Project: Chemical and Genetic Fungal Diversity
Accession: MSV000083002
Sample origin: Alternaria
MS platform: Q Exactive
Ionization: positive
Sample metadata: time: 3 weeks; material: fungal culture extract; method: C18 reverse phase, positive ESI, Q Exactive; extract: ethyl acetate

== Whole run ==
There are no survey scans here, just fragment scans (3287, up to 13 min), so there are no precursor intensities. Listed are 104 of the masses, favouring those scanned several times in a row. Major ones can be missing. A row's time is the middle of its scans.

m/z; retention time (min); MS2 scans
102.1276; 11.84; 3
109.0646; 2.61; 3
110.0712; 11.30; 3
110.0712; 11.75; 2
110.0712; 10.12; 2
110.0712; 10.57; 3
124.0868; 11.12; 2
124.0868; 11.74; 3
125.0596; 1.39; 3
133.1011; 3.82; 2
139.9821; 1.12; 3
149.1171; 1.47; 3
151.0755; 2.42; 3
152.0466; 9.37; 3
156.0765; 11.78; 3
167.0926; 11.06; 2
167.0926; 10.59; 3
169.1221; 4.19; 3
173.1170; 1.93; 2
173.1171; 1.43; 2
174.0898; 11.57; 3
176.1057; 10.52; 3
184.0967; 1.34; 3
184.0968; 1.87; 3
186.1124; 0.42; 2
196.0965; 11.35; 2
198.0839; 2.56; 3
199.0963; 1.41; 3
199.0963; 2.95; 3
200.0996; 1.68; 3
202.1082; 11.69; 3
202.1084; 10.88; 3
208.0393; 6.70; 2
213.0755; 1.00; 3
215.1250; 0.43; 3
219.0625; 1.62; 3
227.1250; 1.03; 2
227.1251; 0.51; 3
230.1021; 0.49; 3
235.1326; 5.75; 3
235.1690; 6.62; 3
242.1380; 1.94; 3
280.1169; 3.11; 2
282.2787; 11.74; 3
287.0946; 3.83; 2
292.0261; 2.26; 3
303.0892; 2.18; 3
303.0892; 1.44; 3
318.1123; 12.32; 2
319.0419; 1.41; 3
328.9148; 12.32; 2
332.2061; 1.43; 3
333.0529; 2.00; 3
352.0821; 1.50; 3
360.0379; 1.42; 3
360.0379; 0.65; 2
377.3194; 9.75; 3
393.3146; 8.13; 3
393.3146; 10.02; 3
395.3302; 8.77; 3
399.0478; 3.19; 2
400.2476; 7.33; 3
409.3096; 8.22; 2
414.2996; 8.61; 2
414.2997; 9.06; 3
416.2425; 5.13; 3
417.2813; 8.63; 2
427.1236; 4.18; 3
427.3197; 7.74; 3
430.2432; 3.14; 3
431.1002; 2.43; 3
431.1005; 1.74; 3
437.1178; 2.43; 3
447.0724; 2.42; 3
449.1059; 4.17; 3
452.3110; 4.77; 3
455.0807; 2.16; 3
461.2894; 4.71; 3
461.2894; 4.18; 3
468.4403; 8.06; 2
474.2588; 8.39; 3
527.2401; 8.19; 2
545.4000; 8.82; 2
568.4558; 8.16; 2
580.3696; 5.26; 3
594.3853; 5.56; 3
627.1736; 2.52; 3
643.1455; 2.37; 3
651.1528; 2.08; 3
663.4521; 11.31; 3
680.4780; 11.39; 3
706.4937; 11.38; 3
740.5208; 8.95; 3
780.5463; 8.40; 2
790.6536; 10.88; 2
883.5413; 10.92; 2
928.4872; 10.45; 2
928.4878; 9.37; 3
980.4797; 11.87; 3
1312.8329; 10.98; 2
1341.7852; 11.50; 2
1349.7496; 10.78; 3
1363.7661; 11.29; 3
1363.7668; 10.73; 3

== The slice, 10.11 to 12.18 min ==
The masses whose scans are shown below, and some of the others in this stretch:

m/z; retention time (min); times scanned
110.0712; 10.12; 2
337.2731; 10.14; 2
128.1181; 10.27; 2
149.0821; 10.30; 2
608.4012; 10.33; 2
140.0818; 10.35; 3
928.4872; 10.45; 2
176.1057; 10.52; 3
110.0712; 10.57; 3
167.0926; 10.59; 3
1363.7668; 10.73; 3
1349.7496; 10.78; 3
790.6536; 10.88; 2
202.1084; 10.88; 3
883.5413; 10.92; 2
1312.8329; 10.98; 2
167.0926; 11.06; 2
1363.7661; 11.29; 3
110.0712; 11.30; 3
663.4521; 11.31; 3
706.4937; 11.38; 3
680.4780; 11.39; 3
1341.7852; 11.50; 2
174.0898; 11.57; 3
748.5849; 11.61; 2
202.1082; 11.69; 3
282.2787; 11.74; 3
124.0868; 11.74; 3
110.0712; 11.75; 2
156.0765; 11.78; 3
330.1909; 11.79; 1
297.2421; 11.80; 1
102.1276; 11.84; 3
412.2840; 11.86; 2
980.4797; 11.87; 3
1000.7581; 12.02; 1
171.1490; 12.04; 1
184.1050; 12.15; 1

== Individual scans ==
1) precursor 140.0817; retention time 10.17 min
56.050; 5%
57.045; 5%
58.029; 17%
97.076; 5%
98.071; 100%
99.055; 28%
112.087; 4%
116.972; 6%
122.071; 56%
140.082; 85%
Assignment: Ion formula C6H10N3O+; adduct and structure open.
Peaks: 56.050: C3H6N+; 57.045: C2H5N2+; 58.029: C2H4NO+; 97.076: C5H9N2+; 98.071: C4H8N3+; 99.055: C4H7N2O+; 112.087: C5H10N3+; 122.071: C6H8N3+; 140.082: C6H10N3O+ precursor

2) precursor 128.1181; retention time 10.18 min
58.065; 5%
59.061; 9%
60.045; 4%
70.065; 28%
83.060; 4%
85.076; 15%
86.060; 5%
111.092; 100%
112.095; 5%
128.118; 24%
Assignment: Ion formula C6H14N3+; adduct and structure open.
Structure candidates for C6H13N3 [M+H]+, most likely first: 2-(2-methyl-4,5-dihydroimidazol-1-yl)ethanamine, CC1=NCCN1CCN, p=0.10; none of these, p=0.90
Peaks: 58.065: C3H8N+; 59.061: C2H7N2+; 70.065: C4H8N+; 83.060: C4H7N2+; 85.076: C4H9N2+; 111.092: C6H11N2+; 128.118: C6H14N3+ precursor

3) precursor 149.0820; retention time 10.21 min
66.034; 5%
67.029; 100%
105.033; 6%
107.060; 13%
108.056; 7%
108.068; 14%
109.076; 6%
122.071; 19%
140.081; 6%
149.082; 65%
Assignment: Ion formula C7H9N4+; adduct and structure open.
Peaks: 66.034: C4H4N+; 67.029: C3H3N2+; 107.060: C6H7N2+; 108.056: C5H6N3+; 108.068: C6H8N2+•; 109.076: C6H9N2+; 122.071: C6H8N3+; 149.082: C7H9N4+ precursor

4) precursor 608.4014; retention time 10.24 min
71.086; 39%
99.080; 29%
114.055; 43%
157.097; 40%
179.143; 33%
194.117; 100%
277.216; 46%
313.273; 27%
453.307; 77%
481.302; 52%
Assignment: Likely formula C31H53N5O7 ([M+H]+, ion C31H54N5O7+). Likely class: Peptidomimetics.
Peaks: 71.086: C5H11+; 99.080: C6H11O+; 114.055: C5H8NO2+; 157.097: C7H13N2O2+; 179.143: C12H19O+; 194.117: C11H16NO2+; 277.216: C18H29O2+; 313.273: C19H37O3+; 453.307: C23H41N4O5+; 481.302: C24H41N4O6+

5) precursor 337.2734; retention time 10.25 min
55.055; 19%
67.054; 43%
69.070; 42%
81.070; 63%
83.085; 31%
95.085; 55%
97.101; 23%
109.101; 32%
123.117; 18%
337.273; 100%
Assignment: Ion formula C21H37O3+; adduct and structure open. Possibly formed in the source.
Peaks: 55.055: C4H7+; 67.054: C5H7+; 69.070: C5H9+; 81.070: C6H9+; 83.085: C6H11+; 95.085: C7H11+; 97.101: C7H13+; 109.101: C8H13+; 123.117: C9H15+; 337.273: C21H37O3+ precursor

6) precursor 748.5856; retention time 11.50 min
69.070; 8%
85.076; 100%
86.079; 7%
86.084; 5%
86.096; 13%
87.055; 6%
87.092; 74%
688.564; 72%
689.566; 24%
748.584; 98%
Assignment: Neutral losses: C2H4O2 to 688.564. Low-mass fragments fit 87.092 C4H11N2+, 87.055 C3H7N2O+, 86.096 C5H12N+, 85.076 C4H9N2+, 69.070 C5H9+. Formula: undetermined. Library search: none.

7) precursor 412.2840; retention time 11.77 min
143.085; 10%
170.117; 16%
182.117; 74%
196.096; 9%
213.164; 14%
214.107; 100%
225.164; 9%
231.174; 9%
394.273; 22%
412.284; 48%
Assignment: Ion formula C26H38NO3+; adduct and structure open. Likely class: Prenol lipids.
Peaks: 143.085: C11H11+; 170.117: C9H16NO2+; 182.117: C10H16NO2+; 196.096: C10H14NO3+; 213.164: C16H21+; 225.164: C17H21+; 231.174: C16H23O+; 394.273: C26H36NO2+; 412.284: C26H38NO3+ precursor

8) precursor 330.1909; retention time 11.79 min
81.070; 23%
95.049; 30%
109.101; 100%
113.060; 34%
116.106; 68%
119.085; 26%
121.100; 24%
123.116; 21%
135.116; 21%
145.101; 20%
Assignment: Formula candidates: C16H28NO6+ 0.79. Under C16H28NO6+: peaks explained: 145.101 C11H13+, 135.116 C10H15+, 123.116 C9H15+, 121.100 C9H13+, 119.085 C9H11+, 116.106 C6H14NO+, 113.060 C6H9O2+, 109.101 C8H13+, 95.049 C6H7O+, 81.070 C6H9+. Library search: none.

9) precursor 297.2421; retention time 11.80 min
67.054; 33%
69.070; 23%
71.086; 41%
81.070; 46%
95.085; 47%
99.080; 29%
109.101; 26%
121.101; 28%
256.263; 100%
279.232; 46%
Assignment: Ion formula C18H33O3+; adduct and structure open.
Peaks: 67.054: C5H7+; 69.070: C5H9+; 71.086: C5H11+; 81.070: C6H9+; 95.085: C7H11+; 99.080: C6H11O+; 109.101: C8H13+; 121.101: C9H13+; 279.232: C18H31O2+

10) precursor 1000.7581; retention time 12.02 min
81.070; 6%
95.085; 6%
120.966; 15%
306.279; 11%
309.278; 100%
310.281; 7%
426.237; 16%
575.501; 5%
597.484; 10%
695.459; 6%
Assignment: Low-mass fragments fit 95.085 C7H11+, 81.070 C6H9+. Formula: undetermined. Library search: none.

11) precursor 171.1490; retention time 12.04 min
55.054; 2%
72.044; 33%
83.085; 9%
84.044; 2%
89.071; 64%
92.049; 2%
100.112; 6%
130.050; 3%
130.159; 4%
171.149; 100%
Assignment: [M+H]+ of C9H18N2O; best candidate, uncertain: 3-Cyclohexyl-1,1-dimethylurea, CN(C)C(=O)NC1CCCCC1.
Structure candidates for C9H18N2O [M+H]+, most likely first: 3-Cyclohexyl-1,1-dimethylurea, CN(C)C(=O)NC1CCCCC1, p=0.52; none of these, p=0.48
Peaks: 72.044: C3H6NO+; 83.085: C6H11+; 89.071: C3H9N2O+; 100.112: C6H14N+; 171.149: C9H19N2O+ precursor

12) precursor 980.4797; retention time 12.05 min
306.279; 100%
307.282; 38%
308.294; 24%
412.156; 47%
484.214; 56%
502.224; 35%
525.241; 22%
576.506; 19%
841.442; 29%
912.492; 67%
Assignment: Formula: undetermined. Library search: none.

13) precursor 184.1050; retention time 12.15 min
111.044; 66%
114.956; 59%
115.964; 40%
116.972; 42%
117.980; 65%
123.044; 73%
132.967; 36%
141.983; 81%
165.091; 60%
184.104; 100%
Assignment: Ion formula probably C10H15O3+. The selected precursor is its M+1 isotope peak.

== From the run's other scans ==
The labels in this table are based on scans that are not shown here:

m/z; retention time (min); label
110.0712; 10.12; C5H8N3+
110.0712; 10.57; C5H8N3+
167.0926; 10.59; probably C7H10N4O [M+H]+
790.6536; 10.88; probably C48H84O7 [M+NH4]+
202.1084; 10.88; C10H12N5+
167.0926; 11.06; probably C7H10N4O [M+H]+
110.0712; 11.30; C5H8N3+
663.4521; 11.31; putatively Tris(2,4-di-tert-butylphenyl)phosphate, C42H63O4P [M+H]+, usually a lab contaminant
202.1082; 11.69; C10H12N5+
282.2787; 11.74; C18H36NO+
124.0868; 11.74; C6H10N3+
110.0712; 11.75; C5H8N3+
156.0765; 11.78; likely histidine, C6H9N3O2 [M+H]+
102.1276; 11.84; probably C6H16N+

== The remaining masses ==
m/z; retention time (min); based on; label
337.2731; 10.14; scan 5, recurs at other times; C21H37O3+ (perhaps background, or a peak's tail)
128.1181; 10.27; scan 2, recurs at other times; C6H14N3+ (perhaps background, or a peak's tail)
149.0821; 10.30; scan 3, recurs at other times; C7H9N4+ (perhaps background, or a peak's tail)
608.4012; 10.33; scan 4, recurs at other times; probably C31H53N5O7 [M+H]+ (perhaps background, or a peak's tail)
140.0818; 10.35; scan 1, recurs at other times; C6H10N3O+ (perhaps background, or a peak's tail)
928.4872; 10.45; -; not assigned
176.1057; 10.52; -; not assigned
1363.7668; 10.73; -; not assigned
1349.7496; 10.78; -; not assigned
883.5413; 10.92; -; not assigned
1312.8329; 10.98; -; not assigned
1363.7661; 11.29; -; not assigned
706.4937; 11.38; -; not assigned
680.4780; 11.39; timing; probably [M+NH4]+ of the molecule that gives 663.4521 (putatively Tris(2,4-di-tert-butylphenyl)phosphate), usually a lab contaminant
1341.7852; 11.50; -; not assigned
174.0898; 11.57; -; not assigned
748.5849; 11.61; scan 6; not assigned
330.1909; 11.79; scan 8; not assigned
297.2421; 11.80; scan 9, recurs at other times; C18H33O3+ (perhaps background, or a peak's tail)
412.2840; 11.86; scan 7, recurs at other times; C26H38NO3+ (perhaps background, or a peak's tail)
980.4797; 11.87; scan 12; not assigned
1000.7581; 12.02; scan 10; not assigned
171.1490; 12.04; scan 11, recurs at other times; tentatively 3-Cyclohexyl-1,1-dimethylurea, C9H18N2O [M+H]+ (perhaps background, or a peak's tail)
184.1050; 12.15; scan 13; perhaps an isotope peak of C10H15O3+

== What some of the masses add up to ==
- At 11.31 min, 2 masses probably come from one molecule, putatively Tris(2,4-di-tert-butylphenyl)phosphate (C42H63O4P), usually a lab contaminant: 663.4521 [M+H]+ and 680.4780 [M+NH4]+.